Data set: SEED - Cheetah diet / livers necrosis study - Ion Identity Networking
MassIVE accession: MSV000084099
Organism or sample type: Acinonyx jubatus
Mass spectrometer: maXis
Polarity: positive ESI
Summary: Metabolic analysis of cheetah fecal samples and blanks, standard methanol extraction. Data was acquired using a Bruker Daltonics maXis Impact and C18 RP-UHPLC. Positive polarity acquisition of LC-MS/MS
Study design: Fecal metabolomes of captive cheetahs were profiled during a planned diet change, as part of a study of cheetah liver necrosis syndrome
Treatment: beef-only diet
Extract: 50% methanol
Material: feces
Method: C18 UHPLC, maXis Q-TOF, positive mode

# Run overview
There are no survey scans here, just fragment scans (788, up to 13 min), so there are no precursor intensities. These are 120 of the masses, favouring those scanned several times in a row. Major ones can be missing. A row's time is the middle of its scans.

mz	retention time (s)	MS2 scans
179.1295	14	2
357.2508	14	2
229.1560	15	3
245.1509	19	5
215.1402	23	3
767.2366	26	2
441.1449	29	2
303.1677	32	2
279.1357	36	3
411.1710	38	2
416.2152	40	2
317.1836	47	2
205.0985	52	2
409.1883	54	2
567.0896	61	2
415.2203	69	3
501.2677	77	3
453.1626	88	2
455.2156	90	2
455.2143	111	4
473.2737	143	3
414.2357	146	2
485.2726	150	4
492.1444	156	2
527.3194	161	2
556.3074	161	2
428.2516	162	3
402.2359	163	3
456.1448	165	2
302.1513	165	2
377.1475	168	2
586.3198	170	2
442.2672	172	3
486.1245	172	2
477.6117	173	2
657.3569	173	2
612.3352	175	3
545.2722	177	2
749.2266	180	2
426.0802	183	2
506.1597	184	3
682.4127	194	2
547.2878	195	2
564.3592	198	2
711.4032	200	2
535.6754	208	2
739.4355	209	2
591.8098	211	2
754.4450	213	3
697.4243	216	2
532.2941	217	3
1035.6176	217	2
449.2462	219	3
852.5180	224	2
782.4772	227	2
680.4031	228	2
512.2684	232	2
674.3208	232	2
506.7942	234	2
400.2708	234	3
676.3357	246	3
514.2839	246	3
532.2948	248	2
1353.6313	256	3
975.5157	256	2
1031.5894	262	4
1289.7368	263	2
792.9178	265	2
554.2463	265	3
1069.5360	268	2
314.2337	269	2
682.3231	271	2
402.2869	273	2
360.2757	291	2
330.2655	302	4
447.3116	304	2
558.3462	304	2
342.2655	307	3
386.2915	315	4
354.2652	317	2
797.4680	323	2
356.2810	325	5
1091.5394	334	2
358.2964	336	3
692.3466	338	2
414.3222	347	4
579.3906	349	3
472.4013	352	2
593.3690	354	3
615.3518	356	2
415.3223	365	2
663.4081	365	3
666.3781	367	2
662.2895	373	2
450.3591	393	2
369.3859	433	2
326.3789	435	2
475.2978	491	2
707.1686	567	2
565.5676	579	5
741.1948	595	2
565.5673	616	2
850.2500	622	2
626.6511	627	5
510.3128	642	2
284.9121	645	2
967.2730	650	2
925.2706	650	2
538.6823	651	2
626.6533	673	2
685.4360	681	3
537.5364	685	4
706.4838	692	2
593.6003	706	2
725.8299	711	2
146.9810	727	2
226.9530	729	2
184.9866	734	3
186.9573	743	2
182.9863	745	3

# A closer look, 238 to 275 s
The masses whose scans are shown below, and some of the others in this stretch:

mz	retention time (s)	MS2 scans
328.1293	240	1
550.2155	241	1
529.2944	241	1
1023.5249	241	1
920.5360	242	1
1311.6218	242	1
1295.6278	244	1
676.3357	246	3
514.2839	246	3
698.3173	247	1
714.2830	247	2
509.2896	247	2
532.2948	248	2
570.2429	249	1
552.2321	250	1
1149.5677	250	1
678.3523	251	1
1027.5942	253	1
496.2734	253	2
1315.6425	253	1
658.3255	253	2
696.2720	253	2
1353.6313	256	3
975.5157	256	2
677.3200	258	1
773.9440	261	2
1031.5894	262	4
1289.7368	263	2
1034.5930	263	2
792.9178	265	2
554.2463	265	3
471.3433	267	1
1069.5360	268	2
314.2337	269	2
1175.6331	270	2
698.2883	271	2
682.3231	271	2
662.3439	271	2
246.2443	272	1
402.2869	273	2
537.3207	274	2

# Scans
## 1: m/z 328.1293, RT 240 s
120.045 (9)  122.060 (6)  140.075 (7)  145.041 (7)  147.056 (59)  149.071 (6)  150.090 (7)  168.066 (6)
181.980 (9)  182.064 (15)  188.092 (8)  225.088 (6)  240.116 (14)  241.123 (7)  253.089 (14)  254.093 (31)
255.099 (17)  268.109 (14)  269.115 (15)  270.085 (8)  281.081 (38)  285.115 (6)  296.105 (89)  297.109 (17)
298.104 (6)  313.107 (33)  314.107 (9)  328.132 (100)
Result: Likely formula C17H17N3O4 ([M+H]+, ion C17H18N3O4+). Confidence 0.76.
Peaks:
- 328.132: C17H18N3O4+ (precursor)
- 296.105: C16H14N3O3+ (CH4O lost)
- 268.109: C15H14N3O2+ (C2H4O2 lost)
- 254.093: C14H12N3O2+ (C3H6O2 lost)
- 253.089: C16H13O3+ (CH5N3O lost)
- 241.123: C16H17O2+ (CHN3O2 lost)
- 225.088: C10H13N2O4+ (C7H5N lost)
- 168.066: C8H10NO3+ (C9H8N2O lost)
- 150.090: C9H12NO+ (C8H6N2O3 lost)
- 149.071: C8H9N2O+ (C9H9NO3 lost)
- 147.056: C8H7N2O+ (C9H11NO3 lost)
- 145.041: C8H5N2O+ (C9H13NO3 lost)
- 122.060: C7H8NO+
- 120.045: C7H6NO+

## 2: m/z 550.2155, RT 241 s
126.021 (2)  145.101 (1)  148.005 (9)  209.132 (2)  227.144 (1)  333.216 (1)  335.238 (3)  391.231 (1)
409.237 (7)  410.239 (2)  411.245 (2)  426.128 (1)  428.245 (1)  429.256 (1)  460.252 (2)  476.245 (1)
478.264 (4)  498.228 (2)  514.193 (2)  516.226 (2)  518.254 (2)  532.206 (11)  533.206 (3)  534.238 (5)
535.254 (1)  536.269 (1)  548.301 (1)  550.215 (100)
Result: Precursor loses H2O to 532.206, H2S to 516.226, 2 H2O to 514.193. Ranked ion formulas (unconfirmed): C27H36NO9S+ 0.13. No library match.

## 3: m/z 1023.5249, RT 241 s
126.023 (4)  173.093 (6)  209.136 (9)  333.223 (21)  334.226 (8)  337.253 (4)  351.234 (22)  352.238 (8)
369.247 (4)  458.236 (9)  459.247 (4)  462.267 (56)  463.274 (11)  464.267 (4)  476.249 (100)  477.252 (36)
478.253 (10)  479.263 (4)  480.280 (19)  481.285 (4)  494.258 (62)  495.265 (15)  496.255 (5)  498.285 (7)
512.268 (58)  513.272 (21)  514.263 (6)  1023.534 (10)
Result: Ion formula probably C52H83N2O14S2+. This ion alone may not settle the call. Confidence 0.84.
Peaks:
- 1023.534: C52H83N2O14S2+ (precursor)
- 209.136: C13H21S+
- 173.093: C7H13N2O3+
- 126.023: C2H8NO3S+

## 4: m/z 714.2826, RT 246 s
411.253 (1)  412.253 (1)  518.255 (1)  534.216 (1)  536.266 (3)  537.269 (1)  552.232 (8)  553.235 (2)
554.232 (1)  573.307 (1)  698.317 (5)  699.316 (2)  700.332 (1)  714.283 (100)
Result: Precursor loses C6H10O5 to 552.232, C6H12O6 to 534.216. Formula: undetermined. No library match.

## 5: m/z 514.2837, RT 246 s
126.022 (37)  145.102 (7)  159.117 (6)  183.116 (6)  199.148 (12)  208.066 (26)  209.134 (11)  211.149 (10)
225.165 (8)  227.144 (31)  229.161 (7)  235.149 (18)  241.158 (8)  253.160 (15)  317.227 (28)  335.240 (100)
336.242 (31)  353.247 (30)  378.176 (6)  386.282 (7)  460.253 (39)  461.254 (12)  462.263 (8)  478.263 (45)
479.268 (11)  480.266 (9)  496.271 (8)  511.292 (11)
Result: Tentatively 7-oxo-taurodeoxycholate, CC(CCC(=O)NCCS(=O)(=O)O)C1CCC2C3C(=O)CC4CC(O)CCC4(C)C3CC(O)C12C (C26H43NO7S, [M+H]+). Confidence 0.52. Likely class: Steroids and steroid derivatives.
Possible structures for C26H43NO7S [M+H]+ (probability):
- 52% 7-oxo-taurodeoxycholate, CC(CCC(=O)NCCS(=O)(=O)O)C1CCC2C3C(=O)CC4CC(O)CCC4(C)C3CC(O)C12C
- 48% none of these
Peaks:
- 496.271: C26H42NO6S+ (H2O lost)
- 478.263: C26H40NO5S+ (2 H2O lost)
- 460.253: C26H38NO4S+ (3 H2O lost)
- 353.247: C24H33O2+
- 317.227: C24H29+
- 253.160: C18H21O+
- 241.158: C17H21O+
- 235.149: C18H19+
- 227.144: C16H19O+
- 225.165: C17H21+
- 211.149: C16H19+
- 209.134: C16H17+
- 208.066: C7H14NO4S+
- 199.148: C15H19+
- 183.116: C14H15+
- 159.117: C12H15+
- 145.102: C11H13+
- 126.022: C2H8NO3S+

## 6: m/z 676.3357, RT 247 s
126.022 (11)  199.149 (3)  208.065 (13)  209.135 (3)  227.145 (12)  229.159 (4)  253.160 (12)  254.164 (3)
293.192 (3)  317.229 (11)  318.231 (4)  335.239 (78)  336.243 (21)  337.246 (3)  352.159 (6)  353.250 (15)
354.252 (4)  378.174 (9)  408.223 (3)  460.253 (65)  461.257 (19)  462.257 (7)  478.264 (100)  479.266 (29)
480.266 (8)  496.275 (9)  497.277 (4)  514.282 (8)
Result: Likely formula C32H53NO12S ([M+H]+, ion C32H54NO12S+). Confidence 0.83. Likely class: Steroids and steroid derivatives.
Peaks:
- 496.275: C26H42NO6S+ (C6H12O6 lost)
- 253.160: C18H21O+
- 227.145: C16H19O+
- 208.065: C7H14NO4S+
- 126.022: C2H8NO3S+

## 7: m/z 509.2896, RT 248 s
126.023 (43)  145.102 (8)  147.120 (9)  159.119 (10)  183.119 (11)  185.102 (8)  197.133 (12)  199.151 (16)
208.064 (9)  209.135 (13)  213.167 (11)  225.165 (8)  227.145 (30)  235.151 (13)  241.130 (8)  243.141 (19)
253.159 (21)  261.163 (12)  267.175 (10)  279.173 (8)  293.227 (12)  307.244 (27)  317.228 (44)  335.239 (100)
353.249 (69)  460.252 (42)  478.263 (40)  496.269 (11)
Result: Likely formula C23H44N2O8S ([M+H]+, ion C23H45N2O8S+). A better scan would help confirm this. Confidence 0.90.
Possible structures for C23H44N2O8S [M+H]+ (probability):
- 20% C[N+](C)(C)CC(CC(=O)[O-])OC(=O)CCCCCCCCCCCCC(=O)NCCS(=O)(=O)O (in silico)
- 80% none of these
Peaks:
- 241.130: C9H21O7+
- 225.165: C17H21+
- 208.064: C7H14NO4S+
- 197.133: C15H17+
- 183.119: C14H15+
- 159.119: C12H15+
- 147.120: C8H19S+
- 145.102: C11H13+
- 126.023: C2H8NO3S+

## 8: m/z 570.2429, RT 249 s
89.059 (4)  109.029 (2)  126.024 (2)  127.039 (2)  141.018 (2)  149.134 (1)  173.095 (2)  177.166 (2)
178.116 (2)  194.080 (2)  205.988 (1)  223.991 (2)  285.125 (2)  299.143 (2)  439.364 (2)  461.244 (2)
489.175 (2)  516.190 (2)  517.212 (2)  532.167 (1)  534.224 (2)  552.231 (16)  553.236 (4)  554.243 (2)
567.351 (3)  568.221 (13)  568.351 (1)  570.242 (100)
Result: Precursor loses H2O to 552.231, 2 H2O to 534.224. By mass alone: 149.134 C11H17+, 89.059 C4H9O2+. Formula: undetermined. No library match.

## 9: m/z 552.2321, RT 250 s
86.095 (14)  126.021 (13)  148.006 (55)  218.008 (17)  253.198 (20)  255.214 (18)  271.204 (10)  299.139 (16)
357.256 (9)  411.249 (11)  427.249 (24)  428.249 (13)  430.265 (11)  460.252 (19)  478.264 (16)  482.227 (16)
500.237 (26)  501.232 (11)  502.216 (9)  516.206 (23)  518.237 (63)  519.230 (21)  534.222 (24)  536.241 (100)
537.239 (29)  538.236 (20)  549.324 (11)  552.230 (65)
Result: Precursor loses H2O to 534.222. By mass alone: 86.095 C5H12N+. Formula: undetermined. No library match.

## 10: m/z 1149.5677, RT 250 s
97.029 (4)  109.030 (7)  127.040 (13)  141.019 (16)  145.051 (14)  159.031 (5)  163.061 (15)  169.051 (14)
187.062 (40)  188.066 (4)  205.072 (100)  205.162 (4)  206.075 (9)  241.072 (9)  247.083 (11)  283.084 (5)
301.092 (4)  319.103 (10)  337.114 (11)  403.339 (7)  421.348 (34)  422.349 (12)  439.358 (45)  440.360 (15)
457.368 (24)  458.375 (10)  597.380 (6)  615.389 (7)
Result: [M+H]+ of C55H88O25; a weak lead is CC(=O)OC1C(OC2OC(C)C(O)C(O)C2O)C(C)(C)CC2C3=CCC4C5(C)CCC(OC6OC(C(=O)O)C(O)C(OC7OC(CO)C(O)C7O)C6OC6OC(CO)C(O)C(O)C6O)C(C)(C)C5CCC4(C)C3(C)CC(O)C21CO or something close to it. Confidence 0.51.
Peaks:
- 457.368: C30H49O3+
- 439.358: C30H47O2+
- 421.348: C30H45O+
- 403.339: C30H43+
- 337.114: C13H21O10+
- 319.103: C13H19O9+
- 301.092: C13H17O8+
- 283.084: C13H15O7+
- 247.083: C10H15O7+
- 241.072: C11H13O6+
- 205.162: C14H21O+
- 205.072: C8H13O6+
- 187.062: C8H11O5+
- 169.051: C8H9O4+
- 163.061: C6H11O5+
- 159.031: C6H7O5+
- 145.051: C6H9O4+
- 141.019: C6H5O4+
- 127.040: C6H7O3+
- 109.030: C6H5O2+
- 97.029: C5H5O2+

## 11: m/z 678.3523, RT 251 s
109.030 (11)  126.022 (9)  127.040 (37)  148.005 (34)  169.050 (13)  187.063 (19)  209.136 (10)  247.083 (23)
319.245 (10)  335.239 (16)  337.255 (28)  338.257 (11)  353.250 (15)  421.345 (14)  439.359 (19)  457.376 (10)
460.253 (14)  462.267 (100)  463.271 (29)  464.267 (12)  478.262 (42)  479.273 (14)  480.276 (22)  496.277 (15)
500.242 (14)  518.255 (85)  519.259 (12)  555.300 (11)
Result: [M+H]+ of C32H55NO12S; a weak lead is CC(CCC(=O)NCCS(=O)(=O)O)C1CCC2C3C(O)CC4CC(OC5OC(CO)C(O)C(O)C5O)CCC4(C)C3CC(O)C12C or something close to it. Confidence 0.52. Likely class: Steroids and steroid derivatives. A better scan would help confirm this.
Possible structures for C32H55NO12S [M+H]+ (probability):
- 35% CC(CCC(=O)NCCS(=O)(=O)O)C1CCC2C3C(O)CC4CC(OC5OC(CO)C(O)C(O)C5O)CCC4(C)C3CC(O)C12C
- 65% none of these
Peaks:
- 555.300: C29H47O8S+ (C3H9NO4 lost)
- 421.345: C30H45O+
- 247.083: C10H15O7+
- 209.136: C13H21S+
- 187.063: C8H11O5+
- 169.050: C8H9O4+
- 127.040: C6H7O3+
- 126.022: C2H8NO3S+
- 109.030: C6H5O2+

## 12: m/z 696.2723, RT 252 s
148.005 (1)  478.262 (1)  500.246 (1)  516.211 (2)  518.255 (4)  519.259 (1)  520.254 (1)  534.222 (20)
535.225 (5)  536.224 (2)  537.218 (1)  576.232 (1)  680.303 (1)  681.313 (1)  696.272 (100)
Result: Precursor loses C6H10O5 to 534.222. Ranked ion formulas (unconfirmed): C29H46NO18+ 0.30. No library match.

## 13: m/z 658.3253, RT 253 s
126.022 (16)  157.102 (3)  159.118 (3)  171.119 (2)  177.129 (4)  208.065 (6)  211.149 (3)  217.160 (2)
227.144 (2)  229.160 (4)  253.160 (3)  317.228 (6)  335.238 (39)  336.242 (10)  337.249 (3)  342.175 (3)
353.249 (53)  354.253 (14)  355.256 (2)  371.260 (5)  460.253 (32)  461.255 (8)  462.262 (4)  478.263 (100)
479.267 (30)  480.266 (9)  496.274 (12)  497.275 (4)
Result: Likely formula C32H51NO11S ([M+H]+, ion C32H52NO11S+). Confidence 0.88. Likely class: Steroids and steroid derivatives.
Possible structures for C32H51NO11S [M+H]+ (probability):
- 15% CC(CCC(=O)NCCS(=O)(=O)O)C1CCC2C3C(OC4OC(CO)C(O)C(O)C4O)CC4=CC(=O)CCC4(C)C3CCC12C (in silico)
- 85% none of these
Peaks:
- 496.274: C26H42NO6S+ (C6H10O5 lost)
- 478.263: C26H40NO5S+ (C6H12O6 lost)
- 229.160: C16H21O+
- 208.065: C7H14NO4S+
- 177.129: C12H17O+
- 126.022: C2H8NO3S+

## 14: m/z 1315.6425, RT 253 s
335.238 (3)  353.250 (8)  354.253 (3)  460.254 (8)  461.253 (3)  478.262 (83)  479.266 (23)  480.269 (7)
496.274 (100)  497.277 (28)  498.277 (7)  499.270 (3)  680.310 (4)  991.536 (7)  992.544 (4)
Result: Appears at about the same time as scan 13, and the two masses fit one molecule, C32H51NO11S, as [M+H]+ there and [2M+H]+ here. The ion is then C64H103N2O22S2+.

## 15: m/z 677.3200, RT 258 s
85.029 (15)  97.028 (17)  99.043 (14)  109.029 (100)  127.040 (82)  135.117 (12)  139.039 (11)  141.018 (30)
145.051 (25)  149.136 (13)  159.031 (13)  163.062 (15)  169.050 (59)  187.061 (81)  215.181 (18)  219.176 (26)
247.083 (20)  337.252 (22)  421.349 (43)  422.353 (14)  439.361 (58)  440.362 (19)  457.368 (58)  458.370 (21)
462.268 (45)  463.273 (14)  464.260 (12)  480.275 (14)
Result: By mass alone: 85.029 C4H5O2+. Ranked ion formulas (unconfirmed): C35H49O13+ 0.33. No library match.

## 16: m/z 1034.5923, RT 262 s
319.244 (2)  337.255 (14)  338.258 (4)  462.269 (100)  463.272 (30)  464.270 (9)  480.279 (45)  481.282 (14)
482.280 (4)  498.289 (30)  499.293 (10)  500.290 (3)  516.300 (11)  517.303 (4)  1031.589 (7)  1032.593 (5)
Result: Likely formula C23H44N2O8S ([2M+NH4]+, ion C46H92N5O16S2+). This ion alone may not settle the call. Confidence 0.79.

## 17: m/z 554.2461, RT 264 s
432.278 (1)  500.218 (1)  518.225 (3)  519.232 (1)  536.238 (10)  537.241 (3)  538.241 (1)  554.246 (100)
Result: Precursor loses H2O to 536.238, 2 H2O to 518.225, 3 H2O to 500.218. Ranked ion formulas (unconfirmed): C23H40NO14+ 0.71. The first would be C23H39NO14 as [M+H]+. Under C23H40NO14+: assigned product ions: 536.238 C23H38NO13+, 518.225 C23H36NO12+, 500.218 C23H34NO11+. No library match.

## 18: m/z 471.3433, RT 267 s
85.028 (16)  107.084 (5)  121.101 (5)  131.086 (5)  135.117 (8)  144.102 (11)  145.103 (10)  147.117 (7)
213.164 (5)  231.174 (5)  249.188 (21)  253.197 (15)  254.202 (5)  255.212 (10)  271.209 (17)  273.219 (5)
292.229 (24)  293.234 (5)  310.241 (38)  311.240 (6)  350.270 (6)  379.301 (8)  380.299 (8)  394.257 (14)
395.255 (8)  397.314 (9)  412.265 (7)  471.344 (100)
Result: Ion formula probably C30H47O4+. The call may need more than this one scan. Confidence 0.50.
Peaks:
- 471.344: C30H47O4+ (precursor)
- 397.314: C27H41O2+ (C3H6O2 lost)
- 379.301: C27H39O+ (C3H8O3 lost)
- 311.240: C22H31O+ (C8H16O3 lost)
- 271.209: C19H27O+
- 255.212: C19H27+
- 253.197: C19H25+
- 249.188: C16H25O2+
- 231.174: C16H23O+
- 213.164: C16H21+
- 147.117: C11H15+
- 145.103: C11H13+
- 135.117: C10H15+
- 131.086: C10H11+
- 121.101: C9H13+
- 85.028: C4H5O2+

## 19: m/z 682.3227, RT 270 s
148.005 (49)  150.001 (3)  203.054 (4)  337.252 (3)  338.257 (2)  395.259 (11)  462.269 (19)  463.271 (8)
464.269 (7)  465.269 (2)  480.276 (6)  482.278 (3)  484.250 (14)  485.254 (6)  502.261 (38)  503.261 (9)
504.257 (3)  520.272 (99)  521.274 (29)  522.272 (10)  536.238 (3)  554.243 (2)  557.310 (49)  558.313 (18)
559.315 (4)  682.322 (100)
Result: Likely formula C32H53NO11S ([M+Na]+, ion C32H53NNaO11S+). Confidence 0.89.
Possible structures for C32H53NO11S [M+Na]+ (probability):
- 14% CC(CCC(=O)NCCS(=O)(=O)O)C1CCC2C3C(=O)CC4CC(OC5OC(CO)C(O)C(O)C5O)CCC4(C)C3CCC12C (in silico)
- 4% CC(CCC(=O)NCCS(=O)(=O)O)C1CCC2C3C(OC4OC(CO)C(O)C(O)C4O)CC4CC(=O)CCC4(C)C3CCC12C (in silico)
- 82% none of these
Peaks:
- 682.322: C32H53NNaO11S+ (precursor)
- 520.272: C26H43NNaO6S+ (C6H10O5 lost)
- 502.261: C26H41NNaO5S+ (C6H12O6 lost)

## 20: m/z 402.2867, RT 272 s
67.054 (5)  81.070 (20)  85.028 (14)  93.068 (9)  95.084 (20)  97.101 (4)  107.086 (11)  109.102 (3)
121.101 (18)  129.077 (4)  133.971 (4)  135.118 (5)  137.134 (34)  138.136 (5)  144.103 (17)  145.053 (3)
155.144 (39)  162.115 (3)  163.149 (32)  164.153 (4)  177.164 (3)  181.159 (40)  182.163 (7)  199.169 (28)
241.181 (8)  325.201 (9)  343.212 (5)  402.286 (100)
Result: Likely formula C21H39NO6 ([M+H]+, ion C21H40NO6+). Confidence 0.89.
Peaks:
- 402.286: C21H40NO6+ (precursor)
- 343.212: C18H31O6+ (C3H9N lost)
- 325.201: C18H29O5+
- 241.181: C14H25O3+ (C7H15NO3 lost)
- 199.169: C12H23O2+
- 181.159: C12H21O+
- 177.164: C13H21+
- 163.149: C12H19+
- 162.115: C7H16NO3+
- 155.144: C10H19O+
- 144.103: C7H14NO2+
- 137.134: C10H17+
- 135.118: C10H15+
- 133.971: C2NO6+
- 121.101: C9H13+
- 109.102: C8H13+
- 107.086: C8H11+
- 97.101: C7H13+
- 95.084: C7H11+
- 85.028: C4H5O2+
- 81.070: C6H9+
- 67.054: C5H7+

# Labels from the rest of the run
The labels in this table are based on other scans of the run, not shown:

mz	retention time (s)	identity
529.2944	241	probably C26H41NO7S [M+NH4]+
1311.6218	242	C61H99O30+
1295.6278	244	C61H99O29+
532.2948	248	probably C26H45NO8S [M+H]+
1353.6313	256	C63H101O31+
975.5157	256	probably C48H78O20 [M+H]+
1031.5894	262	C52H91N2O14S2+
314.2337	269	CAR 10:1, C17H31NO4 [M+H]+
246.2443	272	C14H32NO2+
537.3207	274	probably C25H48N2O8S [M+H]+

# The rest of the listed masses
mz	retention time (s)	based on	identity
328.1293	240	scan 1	probably C17H17N3O4 [M+H]+
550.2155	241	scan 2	not assigned
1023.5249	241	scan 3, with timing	probably [2M+H]+ of the molecule that gives 529.2944 (C26H41NO7S)
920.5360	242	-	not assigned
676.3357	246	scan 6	probably C32H53NO12S [M+H]+
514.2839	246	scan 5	tentatively 7-oxo-taurodeoxycholate, C26H43NO7S [M+H]+
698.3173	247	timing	probably [M+Na]+ of the molecule that gives 676.3357 (C32H53NO12S)
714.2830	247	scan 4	not assigned
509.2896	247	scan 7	probably C23H44N2O8S [M+H]+
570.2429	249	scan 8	not assigned
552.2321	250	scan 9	not assigned
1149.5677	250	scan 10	tentatively CC(=O)OC1C(OC2OC(C)C(O)C(O)C2O)C(C)(C)CC2C3=CCC4C5(C)CCC(OC6OC(C(=O)O)C(O)C(OC7OC(CO)C(O)C7O)C6OC6OC(CO)C(O)C(O)C6O)C(C)(C)C5CCC4(C)C3(C)CC(O)C21CO or an isomer, C55H88O25 [M+H]+
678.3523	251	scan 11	tentatively CC(CCC(=O)NCCS(=O)(=O)O)C1CCC2C3C(O)CC4CC(OC5OC(CO)C(O)C(O)C5O)CCC4(C)C3CC(O)C12C or an isomer, C32H55NO12S [M+H]+
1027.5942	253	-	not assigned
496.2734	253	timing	probably [M+H-2H2O]+ of the molecule that gives 532.2948 (C26H45NO8S)
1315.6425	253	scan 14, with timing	probably [2M+H]+ of the molecule that gives 658.3255 (C32H51NO11S)
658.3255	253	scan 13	probably C32H51NO11S [M+H]+
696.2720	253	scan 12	not assigned
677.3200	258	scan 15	not assigned
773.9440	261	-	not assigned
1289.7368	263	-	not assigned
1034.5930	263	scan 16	probably C23H44N2O8S [2M+NH4]+
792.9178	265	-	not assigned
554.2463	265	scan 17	not assigned
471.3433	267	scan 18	tentatively C30H47O4+
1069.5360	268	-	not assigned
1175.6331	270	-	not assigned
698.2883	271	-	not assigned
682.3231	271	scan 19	probably C32H53NO11S [M+Na]+
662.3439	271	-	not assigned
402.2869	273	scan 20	probably C21H39NO6 [M+H]+

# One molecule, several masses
- At 241 s, 2 masses probably come from one molecule, C26H41NO7S: 529.2944 [M+NH4]+ and 1023.5249 [2M+H]+.
- At 246 s, 2 masses probably come from one molecule, C32H53NO12S: 676.3357 [M+H]+ and 698.3173 [M+Na]+.
- At 248 s, 2 masses probably come from one molecule, C26H45NO8S: 532.2948 [M+H]+ and 496.2734 [M+H-2H2O]+.
- At 253 s, 2 masses probably come from one molecule, C32H51NO11S: 658.3255 [M+H]+ and 1315.6425 [2M+H]+.